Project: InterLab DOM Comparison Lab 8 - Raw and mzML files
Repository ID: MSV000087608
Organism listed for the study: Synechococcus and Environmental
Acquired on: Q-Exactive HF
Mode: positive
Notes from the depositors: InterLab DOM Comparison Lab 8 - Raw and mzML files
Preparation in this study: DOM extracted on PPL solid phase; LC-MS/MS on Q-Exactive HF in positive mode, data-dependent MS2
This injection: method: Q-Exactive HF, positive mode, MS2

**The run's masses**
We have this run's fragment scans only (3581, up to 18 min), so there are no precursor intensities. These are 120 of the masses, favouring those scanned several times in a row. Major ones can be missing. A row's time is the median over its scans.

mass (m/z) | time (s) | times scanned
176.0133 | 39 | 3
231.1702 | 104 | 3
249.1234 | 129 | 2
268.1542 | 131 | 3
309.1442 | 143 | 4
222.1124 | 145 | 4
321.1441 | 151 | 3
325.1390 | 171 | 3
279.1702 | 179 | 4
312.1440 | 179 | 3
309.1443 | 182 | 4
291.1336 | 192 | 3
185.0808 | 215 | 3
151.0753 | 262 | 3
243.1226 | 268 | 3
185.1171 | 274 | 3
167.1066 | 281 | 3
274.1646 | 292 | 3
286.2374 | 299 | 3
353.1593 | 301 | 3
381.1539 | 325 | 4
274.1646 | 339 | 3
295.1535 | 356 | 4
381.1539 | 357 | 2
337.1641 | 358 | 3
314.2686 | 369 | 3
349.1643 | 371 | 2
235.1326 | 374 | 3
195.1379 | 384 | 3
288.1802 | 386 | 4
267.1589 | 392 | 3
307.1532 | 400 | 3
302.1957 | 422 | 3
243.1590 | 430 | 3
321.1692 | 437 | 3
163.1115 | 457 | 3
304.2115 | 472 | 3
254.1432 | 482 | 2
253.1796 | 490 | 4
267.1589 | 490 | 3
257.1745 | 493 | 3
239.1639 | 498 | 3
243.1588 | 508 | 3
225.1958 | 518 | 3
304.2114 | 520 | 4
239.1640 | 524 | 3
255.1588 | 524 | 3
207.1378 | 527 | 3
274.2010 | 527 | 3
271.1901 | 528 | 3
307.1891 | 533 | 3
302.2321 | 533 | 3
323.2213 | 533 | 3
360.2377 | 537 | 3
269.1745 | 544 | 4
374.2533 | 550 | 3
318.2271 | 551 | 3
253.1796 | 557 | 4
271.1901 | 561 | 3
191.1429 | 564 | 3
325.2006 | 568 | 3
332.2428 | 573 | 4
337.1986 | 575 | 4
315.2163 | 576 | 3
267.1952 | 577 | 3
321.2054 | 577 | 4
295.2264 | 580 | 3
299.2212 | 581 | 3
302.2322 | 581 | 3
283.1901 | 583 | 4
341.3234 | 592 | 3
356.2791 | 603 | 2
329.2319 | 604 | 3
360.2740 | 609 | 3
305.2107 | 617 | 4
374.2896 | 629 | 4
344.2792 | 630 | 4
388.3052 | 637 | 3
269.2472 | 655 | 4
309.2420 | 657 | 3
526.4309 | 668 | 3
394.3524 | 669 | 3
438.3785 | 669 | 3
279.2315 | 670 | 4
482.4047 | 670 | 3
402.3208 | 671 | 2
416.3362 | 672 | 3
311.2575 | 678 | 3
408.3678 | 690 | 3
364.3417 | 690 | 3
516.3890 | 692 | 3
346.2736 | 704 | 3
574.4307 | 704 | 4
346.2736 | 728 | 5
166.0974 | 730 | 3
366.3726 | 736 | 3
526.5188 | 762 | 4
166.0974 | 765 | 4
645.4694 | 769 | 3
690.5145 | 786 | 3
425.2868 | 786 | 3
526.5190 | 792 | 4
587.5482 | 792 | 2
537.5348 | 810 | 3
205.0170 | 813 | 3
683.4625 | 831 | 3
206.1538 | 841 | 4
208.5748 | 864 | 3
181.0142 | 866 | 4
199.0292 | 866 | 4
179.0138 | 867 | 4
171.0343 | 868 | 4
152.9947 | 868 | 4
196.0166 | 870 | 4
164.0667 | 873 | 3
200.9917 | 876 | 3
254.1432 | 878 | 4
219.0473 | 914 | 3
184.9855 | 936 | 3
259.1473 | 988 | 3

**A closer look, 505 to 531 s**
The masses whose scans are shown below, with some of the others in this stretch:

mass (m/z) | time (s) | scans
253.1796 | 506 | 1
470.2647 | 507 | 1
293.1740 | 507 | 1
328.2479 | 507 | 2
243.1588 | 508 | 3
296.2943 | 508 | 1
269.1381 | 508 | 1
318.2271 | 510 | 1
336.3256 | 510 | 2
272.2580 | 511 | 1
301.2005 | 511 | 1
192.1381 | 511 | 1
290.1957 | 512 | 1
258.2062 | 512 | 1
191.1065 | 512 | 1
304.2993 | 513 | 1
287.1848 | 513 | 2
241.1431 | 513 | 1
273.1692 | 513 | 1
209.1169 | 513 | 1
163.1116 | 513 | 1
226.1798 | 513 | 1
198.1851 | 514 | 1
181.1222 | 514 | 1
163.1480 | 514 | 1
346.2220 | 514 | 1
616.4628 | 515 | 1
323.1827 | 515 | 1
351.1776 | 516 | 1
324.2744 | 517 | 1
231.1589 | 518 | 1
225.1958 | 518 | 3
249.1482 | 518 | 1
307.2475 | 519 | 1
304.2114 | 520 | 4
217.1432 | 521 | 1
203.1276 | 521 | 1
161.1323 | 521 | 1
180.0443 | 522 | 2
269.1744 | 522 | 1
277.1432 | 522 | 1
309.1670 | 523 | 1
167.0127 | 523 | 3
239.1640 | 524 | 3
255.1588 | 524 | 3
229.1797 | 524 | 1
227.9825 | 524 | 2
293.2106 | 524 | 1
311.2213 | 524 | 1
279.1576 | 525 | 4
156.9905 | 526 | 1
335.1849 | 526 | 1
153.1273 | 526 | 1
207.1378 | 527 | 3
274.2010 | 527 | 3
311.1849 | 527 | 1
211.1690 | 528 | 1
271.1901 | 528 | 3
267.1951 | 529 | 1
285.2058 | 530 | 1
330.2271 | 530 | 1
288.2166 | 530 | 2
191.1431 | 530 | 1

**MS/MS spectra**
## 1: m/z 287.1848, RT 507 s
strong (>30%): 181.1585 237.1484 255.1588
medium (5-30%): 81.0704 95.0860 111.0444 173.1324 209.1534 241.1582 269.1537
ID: Ion C15H27O5+, likely [M+H]+ of C15H26O5; structure open.
Candidates for C15H26O5 [M+H]+, with the chance of each: COC(=O)CCC(=O)CCCCCCCCCC(=O)O (in silico): 6% | 4-oxopentadecanedioic acid, O=C(O)CCCCCCCCCCC(=O)CCC(=O)O: 4% | other: 90%
Peaks: 255.1588: C14H23O4+ (CH4O lost) | 237.1484: C14H21O3+ | 209.1534: C13H21O2+ (C2H6O3 lost) | 181.1585: C12H21O+ (C3H6O4 lost) | 173.1324: C13H17+ | 111.0444: C6H7O2+ (C9H20O3 lost) | 95.0860: C7H11+ (C8H16O5 lost) | 81.0704: C6H9+

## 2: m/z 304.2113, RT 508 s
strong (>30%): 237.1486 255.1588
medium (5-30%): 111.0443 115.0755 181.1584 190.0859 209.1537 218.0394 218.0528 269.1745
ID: Ion C15H30NO5+, likely [M+NH4]+ of C15H26O5; structure open.
Peaks: 269.1745: C15H25O4+ (H2O + NH3 lost) | 255.1588: C14H23O4+ | 237.1486: C14H21O3+ | 209.1537: C13H21O2+ | 181.1584: C12H21O+ (C3H9NO4 lost) | 115.0755: C6H11O2+ (C9H19NO3 lost) | 111.0443: C6H7O2+

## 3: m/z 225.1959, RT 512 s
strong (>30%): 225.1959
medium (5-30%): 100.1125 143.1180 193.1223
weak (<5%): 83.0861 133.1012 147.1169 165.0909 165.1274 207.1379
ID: Likely Dicyclohexylurea, O=C(NC1CCCCC1)NC1CCCCC1 or a close isomer (C13H24N2O, [M+H]+).
Candidates for C13H24N2O [M+H]+, with the chance of each: Dicyclohexylurea, O=C(NC1CCCCC1)NC1CCCCC1: 45% | other: 55%
Peaks: 225.1959: C13H25N2O+ (precursor) | 165.1274: C11H17O+ (C2H8N2 lost) | 147.1169: C11H15+ | 143.1180: C7H15N2O+ (C6H10 lost) | 133.1012: C10H13+ | 100.1125: C6H14N+ (C7H11NO lost) | 83.0861: C6H11+ (C7H14N2O lost)

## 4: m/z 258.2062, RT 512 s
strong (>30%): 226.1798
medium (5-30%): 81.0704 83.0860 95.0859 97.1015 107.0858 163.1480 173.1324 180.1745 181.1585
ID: The ion is C14H28NO3+. Class: Fatty Acyls.
Peaks: 226.1798: C13H24NO2+ (CH4O lost) | 181.1585: C12H21O+ (C2H7NO2 lost) | 180.1745: C12H22N+ (C2H6O3 lost) | 173.1324: C13H17+ | 163.1480: C12H19+ | 107.0858: C8H11+ | 97.1015: C7H13+ (C7H15NO3 lost) | 95.0859: C7H11+ (C7H17NO3 lost) | 83.0860: C6H11+ (C8H17NO3 lost) | 81.0704: C6H9+ (C8H19NO3 lost)

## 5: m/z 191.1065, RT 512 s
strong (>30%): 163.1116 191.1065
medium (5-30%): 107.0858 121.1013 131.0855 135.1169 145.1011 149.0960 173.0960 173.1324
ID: The ion is C12H15O2+.
Peaks: 191.1065: C12H15O2+ (precursor) | 173.0960: C12H13O+ (H2O lost) | 163.1116: C11H15O+ (CO lost) | 149.0960: C10H13O+ (C2H2O lost) | 145.1011: C11H13+ (CH2O2 lost) | 135.1169: C10H15+ (C2O2 lost) | 131.0855: C10H11+ (C2H4O2 lost) | 121.1013: C9H13+ (C3H2O2 lost) | 107.0858: C8H11+ (C4H4O2 lost)

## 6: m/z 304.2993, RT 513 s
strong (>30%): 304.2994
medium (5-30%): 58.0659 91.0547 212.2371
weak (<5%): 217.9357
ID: [M]+ of C21H38N: Benzododecinium, CCCCCCCCCCCC[N+](C)(C)Cc1ccccc1, or an isomer much like it.
Peaks: 304.2994: C21H38N+ (precursor) | 212.2371: C14H30N+ (C7H8 lost) | 91.0547: C7H7+ | 58.0659: C3H8N+

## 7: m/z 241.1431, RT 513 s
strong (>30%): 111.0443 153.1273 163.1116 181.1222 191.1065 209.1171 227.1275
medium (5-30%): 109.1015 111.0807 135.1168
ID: The ion is C13H21O4+.
Peaks: 227.1275: C12H19O4+ (CH2 lost) | 209.1171: C12H17O3+ (CH4O lost) | 191.1065: C12H15O2+ | 181.1222: C11H17O2+ (C2H4O2 lost) | 163.1116: C11H15O+ (C2H6O3 lost) | 153.1273: C10H17O+ (C3H4O3 lost) | 135.1168: C10H15+ (C3H6O4 lost) | 111.0807: C7H11O+ (C6H10O3 lost) | 111.0443: C6H7O2+ (C7H14O2 lost) | 109.1015: C8H13+ (C5H8O4 lost)

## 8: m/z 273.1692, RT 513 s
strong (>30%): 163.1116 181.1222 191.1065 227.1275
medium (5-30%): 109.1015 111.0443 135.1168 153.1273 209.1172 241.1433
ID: Ion C14H25O5+, likely [M+H]+ of C14H24O5; structure open.
Peaks: 241.1433: C13H21O4+ (CH4O lost) | 227.1275: C12H19O4+ (C2H6O lost) | 209.1172: C12H17O3+ | 191.1065: C12H15O2+ | 181.1222: C11H17O2+ (C3H8O3 lost) | 163.1116: C11H15O+ | 153.1273: C10H17O+ (C4H8O4 lost) | 135.1168: C10H15+ (C4H10O5 lost) | 111.0443: C6H7O2+ (C8H18O3 lost) | 109.1015: C8H13+ (C6H12O5 lost)

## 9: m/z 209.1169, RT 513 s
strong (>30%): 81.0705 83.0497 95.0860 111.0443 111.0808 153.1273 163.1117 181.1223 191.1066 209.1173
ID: The ion is C12H17O3+.
Peaks: 209.1173: C12H17O3+ (precursor) | 191.1066: C12H15O2+ (H2O lost) | 181.1223: C11H17O2+ (CO lost) | 163.1117: C11H15O+ (CH2O2 lost) | 153.1273: C10H17O+ (C2O2 lost) | 111.0808: C7H11O+ (C5H6O2 lost) | 111.0443: C6H7O2+ (C6H10O lost) | 95.0860: C7H11+ (C5H6O3 lost) | 83.0497: C5H7O+ (C7H10O2 lost) | 81.0705: C6H9+ (C6H8O3 lost)

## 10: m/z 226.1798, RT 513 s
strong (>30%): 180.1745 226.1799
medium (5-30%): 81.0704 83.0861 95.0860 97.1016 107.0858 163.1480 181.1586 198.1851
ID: The ion is C13H24NO2+.
Peaks: 226.1799: C13H24NO2+ (precursor) | 198.1851: C12H24NO+ (CO lost) | 181.1586: C12H21O+ (CH3NO lost) | 180.1745: C12H22N+ (CH2O2 lost) | 163.1480: C12H19+ (CH5NO2 lost) | 107.0858: C8H11+ (C5H13NO2 lost) | 97.1016: C7H13+ (C6H11NO2 lost) | 95.0860: C7H11+ (C6H13NO2 lost) | 83.0861: C6H11+ (C7H13NO2 lost) | 81.0704: C6H9+ (C7H15NO2 lost)

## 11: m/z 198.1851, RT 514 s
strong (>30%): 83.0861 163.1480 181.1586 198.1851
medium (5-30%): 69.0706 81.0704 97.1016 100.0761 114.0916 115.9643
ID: The ion is C12H24NO+.
Peaks: 198.1851: C12H24NO+ (precursor) | 181.1586: C12H21O+ (NH3 lost) | 163.1480: C12H19+ (H2O + NH3 lost) | 114.0916: C6H12NO+ (C6H12 lost) | 100.0761: C5H10NO+ (C7H14 lost) | 97.1016: C7H13+ (C5H11NO lost) | 83.0861: C6H11+ (C6H13NO lost) | 81.0704: C6H9+ (C6H15NO lost) | 69.0706: C5H9+ (C7H15NO lost)

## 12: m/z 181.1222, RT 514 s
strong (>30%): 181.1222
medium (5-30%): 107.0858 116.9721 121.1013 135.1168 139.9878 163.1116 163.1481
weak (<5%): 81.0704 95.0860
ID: Ion C11H17O2+, likely [M+H]+ of C11H16O2; structure open.
Candidates for C11H16O2 [M+H]+, with the chance of each: Dihydroactinidiolide, CC1(C)CCCC2(C)OC(=O)C=C12: 13% | other: 87%
Peaks: 181.1222: C11H17O2+ (precursor) | 163.1116: C11H15O+ (H2O lost) | 135.1168: C10H15+ (CH2O2 lost) | 121.1013: C9H13+ (C2H4O2 lost) | 107.0858: C8H11+ (C3H6O2 lost) | 95.0860: C7H11+ (C4H6O2 lost) | 81.0704: C6H9+ (C5H8O2 lost)

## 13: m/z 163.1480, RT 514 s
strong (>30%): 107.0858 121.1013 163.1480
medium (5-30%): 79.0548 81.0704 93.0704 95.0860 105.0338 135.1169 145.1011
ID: The ion is C12H19+. Possibly formed in the source.
Peaks: 163.1480: C12H19+ (precursor) | 135.1169: C10H15+ (C2H4 lost) | 121.1013: C9H13+ (C3H6 lost) | 107.0858: C8H11+ (C4H8 lost) | 95.0860: C7H11+ (C5H8 lost) | 93.0704: C7H9+ (C5H10 lost) | 81.0704: C6H9+ (C6H10 lost) | 79.0548: C6H7+ (C6H12 lost)

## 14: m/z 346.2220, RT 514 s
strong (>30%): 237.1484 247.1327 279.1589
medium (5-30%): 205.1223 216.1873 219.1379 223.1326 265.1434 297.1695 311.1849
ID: The ion is C17H32NO6+.
Peaks: 311.1849: C17H27O5+ (H2O + NH3 lost) | 297.1695: C16H25O5+ | 279.1589: C16H23O4+ | 265.1434: C15H21O4+ | 247.1327: C15H19O3+ | 237.1484: C14H21O3+ | 219.1379: C14H19O2+

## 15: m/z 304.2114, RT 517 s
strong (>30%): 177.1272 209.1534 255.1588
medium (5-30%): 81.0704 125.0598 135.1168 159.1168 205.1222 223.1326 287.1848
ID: The ion is C15H30NO5+.
Peaks: 287.1848: C15H27O5+ (NH3 lost) | 255.1588: C14H23O4+ | 223.1326: C13H19O3+ | 209.1534: C13H21O2+ | 205.1222: C13H17O2+ | 177.1272: C12H17O+ | 159.1168: C12H15+ | 135.1168: C10H15+ | 125.0598: C7H9O2+ | 81.0704: C6H9+

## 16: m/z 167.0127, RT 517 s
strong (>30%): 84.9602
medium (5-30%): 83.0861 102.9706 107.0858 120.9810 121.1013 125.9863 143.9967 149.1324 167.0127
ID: Reads as inorganic or metal-containing ion. A better scan would help confirm this.

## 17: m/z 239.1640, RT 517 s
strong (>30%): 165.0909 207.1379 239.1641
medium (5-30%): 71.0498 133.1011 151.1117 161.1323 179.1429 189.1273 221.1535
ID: The ion is C14H23O3+.
Peaks: 239.1641: C14H23O3+ (precursor) | 221.1535: C14H21O2+ (H2O lost) | 207.1379: C13H19O2+ (CH4O lost) | 189.1273: C13H17O+ | 179.1429: C12H19O+ (C2H4O2 lost) | 165.0909: C10H13O2+ (C4H10O lost) | 161.1323: C12H17+ (C2H6O3 lost) | 151.1117: C10H15O+ (C4H8O2 lost) | 133.1011: C10H13+ (C4H10O3 lost) | 71.0498: C4H7O+ (C10H16O2 lost)

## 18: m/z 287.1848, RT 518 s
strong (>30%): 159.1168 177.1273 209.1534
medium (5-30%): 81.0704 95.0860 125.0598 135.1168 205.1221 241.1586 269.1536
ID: Ion C15H27O5+, likely [M+H]+ of C15H26O5; structure open.
Peaks: 209.1534: C13H21O2+ (C2H6O3 lost) | 205.1221: C13H17O2+ | 177.1273: C12H17O+ | 159.1168: C12H15+ | 135.1168: C10H15+ (C5H12O5 lost) | 125.0598: C7H9O2+ (C8H18O3 lost) | 95.0860: C7H11+ (C8H16O5 lost) | 81.0704: C6H9+

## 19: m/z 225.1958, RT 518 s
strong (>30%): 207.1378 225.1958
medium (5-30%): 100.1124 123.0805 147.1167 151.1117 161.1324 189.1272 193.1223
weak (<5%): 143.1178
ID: Ion formula probably C13H25N2O+.
Peaks: 225.1958: C13H25N2O+ (precursor) | 161.1324: C12H17+ | 151.1117: C10H15O+ (C3H10N2 lost) | 147.1167: C11H15+ | 143.1178: C7H15N2O+ (C6H10 lost) | 123.0805: C8H11O+ (C5H14N2 lost) | 100.1124: C6H14N+ (C7H11NO lost)

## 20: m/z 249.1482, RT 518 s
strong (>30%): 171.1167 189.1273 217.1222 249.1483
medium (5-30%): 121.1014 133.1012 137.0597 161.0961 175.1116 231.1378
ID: The ion is C15H21O3+.
Peaks: 249.1483: C15H21O3+ (precursor) | 231.1378: C15H19O2+ (H2O lost) | 217.1222: C14H17O2+ (CH4O lost) | 189.1273: C13H17O+ (C2H4O2 lost) | 175.1116: C12H15O+ (C3H6O2 lost) | 171.1167: C13H15+ (C2H6O3 lost) | 161.0961: C11H13O+ (C4H8O2 lost) | 137.0597: C8H9O2+ (C7H12O lost) | 133.1012: C10H13+ (C5H8O3 lost) | 121.1014: C9H13+ (C6H8O3 lost)

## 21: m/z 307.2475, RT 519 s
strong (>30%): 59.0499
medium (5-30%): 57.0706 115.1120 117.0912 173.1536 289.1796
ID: Ion C16H35O5+, likely [M+H]+ of C16H34O5; structure open. Class: Organooxygen compounds.
Candidates for C16H34O5 [M+H]+, with the chance of each: 3-[3-[3-(3-butoxypropoxy)propoxy]propoxy]propan-1-ol, CCCCOCCCOCCCOCCCOCCCO: 23% | CCCCOCC(C)OCC(C)OCC(C)OCC(C)O: 13% | other: 64%
Peaks: 173.1536: C10H21O2+ (C6H14O3 lost) | 117.0912: C6H13O2+ (C10H22O3 lost) | 115.1120: C7H15O+ (C9H20O4 lost) | 59.0499: C3H7O+ | 57.0706: C4H9+

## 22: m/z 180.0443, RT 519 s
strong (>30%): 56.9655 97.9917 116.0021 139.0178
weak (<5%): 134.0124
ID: Reads as calcium adduct ion (CaC6H10N3O+).

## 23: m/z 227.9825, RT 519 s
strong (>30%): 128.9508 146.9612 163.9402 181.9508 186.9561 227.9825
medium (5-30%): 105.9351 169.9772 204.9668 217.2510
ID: Reads as inorganic or metal-containing ion.

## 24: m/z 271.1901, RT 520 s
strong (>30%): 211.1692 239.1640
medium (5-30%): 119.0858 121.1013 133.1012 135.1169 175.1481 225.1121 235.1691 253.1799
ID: Ion C15H27O4+, likely [M+H]+ of C15H26O4; structure open.
Peaks: 253.1799: C15H25O3+ (H2O lost) | 239.1640: C14H23O3+ (CH4O lost) | 235.1691: C15H23O2+ (2 H2O lost) | 211.1692: C13H23O2+ (C2H4O2 lost) | 175.1481: C13H19+ | 135.1169: C10H15+ (C5H12O4 lost) | 133.1012: C10H13+ | 121.1013: C9H13+ (C6H14O4 lost) | 119.0858: C9H11+

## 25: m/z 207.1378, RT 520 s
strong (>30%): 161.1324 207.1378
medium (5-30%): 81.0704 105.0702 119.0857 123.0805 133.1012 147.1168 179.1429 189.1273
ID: The ion is C13H19O2+.
Peaks: 207.1378: C13H19O2+ (precursor) | 189.1273: C13H17O+ (H2O lost) | 179.1429: C12H19O+ (CO lost) | 161.1324: C12H17+ (CH2O2 lost) | 147.1168: C11H15+ (C2H4O2 lost) | 133.1012: C10H13+ (C3H6O2 lost) | 123.0805: C8H11O+ (C5H8O lost) | 119.0857: C9H11+ (C4H8O2 lost) | 105.0702: C8H9+ (C5H10O2 lost) | 81.0704: C6H9+ (C7H10O2 lost)

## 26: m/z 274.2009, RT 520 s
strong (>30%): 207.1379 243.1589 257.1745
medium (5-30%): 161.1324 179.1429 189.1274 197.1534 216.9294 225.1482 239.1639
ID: The ion is C14H28NO4+.
Peaks: 257.1745: C14H25O4+ (NH3 lost) | 243.1589: C13H23O4+ (CH5N lost) | 239.1639: C14H23O3+ (H2O + NH3 lost) | 225.1482: C13H21O3+ | 207.1379: C13H19O2+ | 197.1534: C12H21O2+ (C2H7NO2 lost) | 189.1274: C13H17O+ | 179.1429: C12H19O+ | 161.1324: C12H17+

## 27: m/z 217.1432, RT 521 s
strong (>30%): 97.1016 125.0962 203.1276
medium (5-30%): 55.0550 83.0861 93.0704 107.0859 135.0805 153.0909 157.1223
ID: [M+H]+ of C11H20O4, probably Dimethyl azelate, COC(=O)CCCCCCCC(=O)OC. Class: Fatty Acyls.
Candidates for C11H20O4 [M+H]+, with the chance of each: Dimethyl azelate, COC(=O)CCCCCCCC(=O)OC: 71% | 10-Methoxy-10-oxodecanoic acid, COC(=O)CCCCCCCCC(=O)O: 4% | other: 25%
Peaks: 203.1276: C10H19O4+ (CH2 lost) | 157.1223: C9H17O2+ from *CCCCCCCC(=O)OC | 153.0909: C9H13O2+ | 135.0805: C9H11O+ | 125.0962: C8H13O+ (C3H8O3 lost) | 107.0859: C8H11+ | 97.1016: C7H13+ (C4H8O4 lost) | 93.0704: C7H9+ | 83.0861: C6H11+ (C5H10O4 lost) | 55.0550: C4H7+ (C7H14O4 lost)

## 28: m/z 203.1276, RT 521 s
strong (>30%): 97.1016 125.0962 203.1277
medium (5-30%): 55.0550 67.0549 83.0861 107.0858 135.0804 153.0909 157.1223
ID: The ion is C10H19O4+. Possibly formed in the source.
Peaks: 203.1277: C10H19O4+ (precursor) | 157.1223: C9H17O2+ (CH2O2 lost) | 153.0909: C9H13O2+ | 135.0804: C9H11O+ | 125.0962: C8H13O+ (C2H6O3 lost) | 107.0858: C8H11+ | 97.1016: C7H13+ (C3H6O4 lost) | 83.0861: C6H11+ (C4H8O4 lost) | 67.0549: C5H7+ (C5H12O4 lost) | 55.0550: C4H7+ (C6H12O4 lost)

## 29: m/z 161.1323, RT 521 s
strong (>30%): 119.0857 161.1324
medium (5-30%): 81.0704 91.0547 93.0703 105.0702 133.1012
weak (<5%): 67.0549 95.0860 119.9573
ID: The ion is C12H17+.
Peaks: 161.1324: C12H17+ (precursor) | 133.1012: C10H13+ (C2H4 lost) | 119.0857: C9H11+ (C3H6 lost) | 105.0702: C8H9+ (C4H8 lost) | 95.0860: C7H11+ (C5H6 lost) | 93.0703: C7H9+ (C5H8 lost) | 91.0547: C7H7+ (C5H10 lost) | 81.0704: C6H9+ (C6H8 lost) | 67.0549: C5H7+ (C7H10 lost)

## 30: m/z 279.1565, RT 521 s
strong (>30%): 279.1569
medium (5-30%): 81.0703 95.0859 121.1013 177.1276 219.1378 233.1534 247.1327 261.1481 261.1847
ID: The ion is C14H24NaO4+. This ion alone may not settle the call.
Peaks: 279.1569: C14H24NaO4+ (precursor) | 219.1378: C14H19O2+ | 177.1276: C12H17O+ | 121.1013: C9H13+ (C5H11NaO4 lost) | 95.0859: C7H11+ (C7H13NaO4 lost) | 81.0703: C6H9+ (C8H15NaO4 lost)

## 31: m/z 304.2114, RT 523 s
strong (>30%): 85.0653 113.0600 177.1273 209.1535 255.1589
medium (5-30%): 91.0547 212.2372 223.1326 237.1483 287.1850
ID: The ion is C15H30NO5+.
Peaks: 287.1850: C15H27O5+ (NH3 lost) | 255.1589: C14H23O4+ | 237.1483: C14H21O3+ | 223.1326: C13H19O3+ | 209.1535: C13H21O2+ | 177.1273: C12H17O+ | 113.0600: C6H9O2+ (C9H21NO3 lost) | 91.0547: C7H7+ | 85.0653: C5H9O+

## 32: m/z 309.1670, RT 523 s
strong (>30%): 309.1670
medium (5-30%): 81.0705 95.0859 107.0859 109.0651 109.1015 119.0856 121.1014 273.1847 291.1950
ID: This mass peaks at the same time as that of scan 2, and together they fit one molecule, C15H26O5, as [M+NH4]+ there and [M+Na]+ here. That would make the ion C15H26NaO5+.
Peaks: 309.1670: C15H26NaO5+ (precursor) | 121.1014: C9H13+ (C6H13NaO5 lost) | 119.0856: C9H11+ | 109.1015: C8H13+ | 109.0651: C7H9O+ | 107.0859: C8H11+ | 95.0859: C7H11+ | 81.0705: C6H9+

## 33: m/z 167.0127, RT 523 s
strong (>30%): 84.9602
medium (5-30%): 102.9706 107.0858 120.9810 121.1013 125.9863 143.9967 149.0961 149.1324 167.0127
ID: Reads as inorganic or metal-containing ion.

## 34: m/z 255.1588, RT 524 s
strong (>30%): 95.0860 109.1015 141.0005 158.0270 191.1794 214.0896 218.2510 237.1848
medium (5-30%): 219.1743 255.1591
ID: Ion formula probably C14H23O4+.
Peaks: 255.1591: C14H23O4+ (precursor) | 109.1015: C8H13+ (C6H10O4 lost) | 95.0860: C7H11+ (C7H12O4 lost)

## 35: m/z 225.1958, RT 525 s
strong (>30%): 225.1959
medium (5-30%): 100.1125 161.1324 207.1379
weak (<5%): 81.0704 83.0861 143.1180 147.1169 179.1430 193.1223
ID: Likely Dicyclohexylurea, O=C(NC1CCCCC1)NC1CCCCC1 or a close isomer (C13H24N2O, [M+H]+).
Candidates for C13H24N2O [M+H]+, with the chance of each: Dicyclohexylurea, O=C(NC1CCCCC1)NC1CCCCC1: 44% | other: 56%
Peaks: 225.1959: C13H25N2O+ (precursor) | 179.1430: C12H19O+ (CH6N2 lost) | 161.1324: C12H17+ | 147.1169: C11H15+ | 143.1180: C7H15N2O+ (C6H10 lost) | 100.1125: C6H14N+ (C7H11NO lost) | 83.0861: C6H11+ (C7H14N2O lost) | 81.0704: C6H9+ (C7H16N2O lost)

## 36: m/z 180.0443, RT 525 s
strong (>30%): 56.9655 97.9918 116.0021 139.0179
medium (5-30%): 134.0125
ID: Reads as calcium adduct ion (CaC6H10N3O+).

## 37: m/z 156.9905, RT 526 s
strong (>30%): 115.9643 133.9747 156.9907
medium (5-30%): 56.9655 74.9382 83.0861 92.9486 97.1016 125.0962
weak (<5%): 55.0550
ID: Reads as inorganic or metal-containing ion.

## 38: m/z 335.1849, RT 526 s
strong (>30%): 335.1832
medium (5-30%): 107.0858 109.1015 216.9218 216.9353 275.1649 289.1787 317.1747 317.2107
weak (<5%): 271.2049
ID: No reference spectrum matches. No formula scored well. Precursor loses H2O to 317.1747, C2H4O2 to 275.1649. Low-mass fragments fit 109.1015 C8H13+, 107.0858 C8H11+.

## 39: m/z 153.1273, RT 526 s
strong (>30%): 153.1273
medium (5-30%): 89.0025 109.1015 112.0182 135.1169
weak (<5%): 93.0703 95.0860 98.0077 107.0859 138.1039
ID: The ion is C10H17O+.

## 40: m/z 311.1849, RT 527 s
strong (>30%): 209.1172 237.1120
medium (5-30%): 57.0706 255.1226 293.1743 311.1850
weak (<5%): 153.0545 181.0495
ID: Ion C17H27O5+, likely [M+H]+ of C17H26O5; structure open.
Peaks: 311.1850: C17H27O5+ (precursor) | 293.1743: C17H25O4+ (H2O lost) | 255.1226: C13H19O5+ (C4H8 lost) | 237.1120: C13H17O4+ (C4H10O lost) | 209.1172: C12H17O3+ (C5H10O2 lost) | 181.0495: C9H9O4+ (C8H18O lost) | 153.0545: C8H9O3+ (C9H18O2 lost) | 57.0706: C4H9+

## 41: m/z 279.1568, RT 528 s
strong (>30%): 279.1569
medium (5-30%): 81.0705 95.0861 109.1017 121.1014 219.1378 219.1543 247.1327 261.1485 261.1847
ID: The ion is C14H24NaO4+. This ion alone may not settle the call.
Peaks: 279.1569: C14H24NaO4+ (precursor) | 219.1378: C14H19O2+ | 121.1014: C9H13+ (C5H11NaO4 lost) | 109.1017: C8H13+ (C6H11NaO4 lost) | 95.0861: C7H11+ (C7H13NaO4 lost) | 81.0705: C6H9+ (C8H15NaO4 lost)

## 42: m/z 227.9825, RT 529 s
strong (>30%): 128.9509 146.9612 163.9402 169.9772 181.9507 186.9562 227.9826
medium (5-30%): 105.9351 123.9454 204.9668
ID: Reads as inorganic or metal-containing ion.

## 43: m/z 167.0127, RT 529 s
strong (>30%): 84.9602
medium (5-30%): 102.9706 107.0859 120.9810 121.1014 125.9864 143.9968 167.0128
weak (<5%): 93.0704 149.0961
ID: Reads as inorganic or metal-containing ion.

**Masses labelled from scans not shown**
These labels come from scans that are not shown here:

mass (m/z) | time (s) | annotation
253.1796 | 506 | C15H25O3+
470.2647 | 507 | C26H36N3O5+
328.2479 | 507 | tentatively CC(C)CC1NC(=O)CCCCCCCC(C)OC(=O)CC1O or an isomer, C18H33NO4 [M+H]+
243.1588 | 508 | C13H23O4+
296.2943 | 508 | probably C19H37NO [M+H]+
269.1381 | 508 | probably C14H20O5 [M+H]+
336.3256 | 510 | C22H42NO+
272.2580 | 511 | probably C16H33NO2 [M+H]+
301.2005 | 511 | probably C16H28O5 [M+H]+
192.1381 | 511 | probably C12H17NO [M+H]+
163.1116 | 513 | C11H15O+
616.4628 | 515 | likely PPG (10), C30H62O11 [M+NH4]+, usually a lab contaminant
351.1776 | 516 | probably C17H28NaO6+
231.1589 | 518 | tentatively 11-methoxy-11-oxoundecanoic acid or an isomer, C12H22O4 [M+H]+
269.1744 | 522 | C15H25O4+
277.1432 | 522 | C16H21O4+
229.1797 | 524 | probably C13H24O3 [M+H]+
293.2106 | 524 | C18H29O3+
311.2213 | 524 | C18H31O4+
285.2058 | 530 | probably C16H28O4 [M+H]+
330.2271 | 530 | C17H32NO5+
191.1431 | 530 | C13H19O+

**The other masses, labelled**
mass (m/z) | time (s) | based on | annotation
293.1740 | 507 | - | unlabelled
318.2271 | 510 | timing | probably [M+NH4]+ of the molecule that gives 301.2005 (C16H28O5)
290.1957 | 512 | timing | probably [M+NH4]+ of the molecule that gives 273.1692 (C14H24O5)
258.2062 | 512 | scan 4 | C14H28NO3+
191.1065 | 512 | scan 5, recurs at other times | C12H15O2+ (perhaps background, or a peak's tail)
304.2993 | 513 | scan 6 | Benzododecinium or an isomer, C21H38N [M]+, usually a lab contaminant
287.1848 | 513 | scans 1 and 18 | probably C15H26O5 [M+H]+
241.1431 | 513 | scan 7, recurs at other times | C13H21O4+ (perhaps background, or a peak's tail)
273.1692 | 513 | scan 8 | probably C14H24O5 [M+H]+
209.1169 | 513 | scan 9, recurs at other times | C12H17O3+ (perhaps background, or a peak's tail)
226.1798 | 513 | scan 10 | C13H24NO2+
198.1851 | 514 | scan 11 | C12H24NO+
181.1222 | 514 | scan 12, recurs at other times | probably C11H16O2 [M+H]+ (perhaps background, or a peak's tail)
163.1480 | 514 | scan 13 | C12H19+
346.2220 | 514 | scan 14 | C17H32NO6+
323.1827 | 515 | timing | probably [M+Na]+ of the molecule that gives 301.2005 (C16H28O5)
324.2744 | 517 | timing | probably [M+NH4]+ of the molecule that gives 307.2475 (C16H34O5)
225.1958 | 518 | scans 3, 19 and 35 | likely Dicyclohexylurea or an isomer, C13H24N2O [M+H]+, usually a lab contaminant
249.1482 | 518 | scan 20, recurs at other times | C15H21O3+ (perhaps background, or a peak's tail)
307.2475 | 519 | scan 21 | probably C16H34O5 [M+H]+
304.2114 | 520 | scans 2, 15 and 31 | probably C15H26O5 [M+NH4]+
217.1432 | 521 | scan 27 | likely Dimethyl azelate, C11H20O4 [M+H]+
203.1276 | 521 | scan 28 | C10H19O4+
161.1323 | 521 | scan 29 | C12H17+
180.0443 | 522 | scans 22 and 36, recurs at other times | probably a calcium adduct ion (perhaps background, or a peak's tail)
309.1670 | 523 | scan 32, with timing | probably [M+Na]+ of the molecule that gives 304.2114 (C15H26O5)
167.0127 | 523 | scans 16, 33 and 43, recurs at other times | probably an inorganic or metal-containing ion (perhaps background, or a peak's tail)
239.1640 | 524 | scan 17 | C14H23O3+
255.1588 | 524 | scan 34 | tentatively C14H23O4+
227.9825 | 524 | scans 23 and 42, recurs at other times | probably an inorganic or metal-containing ion (perhaps background, or a peak's tail)
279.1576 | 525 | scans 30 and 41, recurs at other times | probably C14H24NaO4+ (perhaps background, or a peak's tail)
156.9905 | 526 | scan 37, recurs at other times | probably an inorganic or metal-containing ion (perhaps background, or a peak's tail)
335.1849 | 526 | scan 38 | unlabelled
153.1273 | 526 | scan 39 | probably C10H17O+
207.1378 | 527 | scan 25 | C13H19O2+
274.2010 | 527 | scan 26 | C14H28NO4+
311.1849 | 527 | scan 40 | probably C17H26O5 [M+H]+
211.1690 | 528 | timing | probably [M+H-H2O]+ of the molecule that gives 229.1797 (C13H24O3)
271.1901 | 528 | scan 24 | probably C15H26O4 [M+H]+
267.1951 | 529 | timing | probably [M+H-H2O]+ of the molecule that gives 285.2058 (C16H28O4)
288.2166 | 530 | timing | probably [M+NH4]+ of the molecule that gives 271.1901 (C15H26O4)

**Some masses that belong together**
- At 511 s, 3 masses probably come from one molecule, C16H28O5: 301.2005 [M+H]+, 323.1827 [M+Na]+ and 318.2271 [M+NH4]+.
- At 513 s, 2 masses probably come from one molecule, C14H24O5: 273.1692 [M+H]+ and 290.1957 [M+NH4]+.
- At 519 s, 2 masses probably come from one molecule, C16H34O5: 307.2475 [M+H]+ and 324.2744 [M+NH4]+.
- At 520 s, 2 masses probably come from one molecule, C15H26O5: 304.2114 [M+NH4]+ and 309.1670 [M+Na]+.
- At 524 s, 2 masses probably come from one molecule, C13H24O3: 229.1797 [M+H]+ and 211.1690 [M+H-H2O]+.
- At 528 s, 2 masses probably come from one molecule, C15H26O4: 271.1901 [M+H]+ and 288.2166 [M+NH4]+.
- At 530 s, 2 masses probably come from one molecule, C16H28O4: 285.2058 [M+H]+ and 267.1951 [M+H-H2O]+.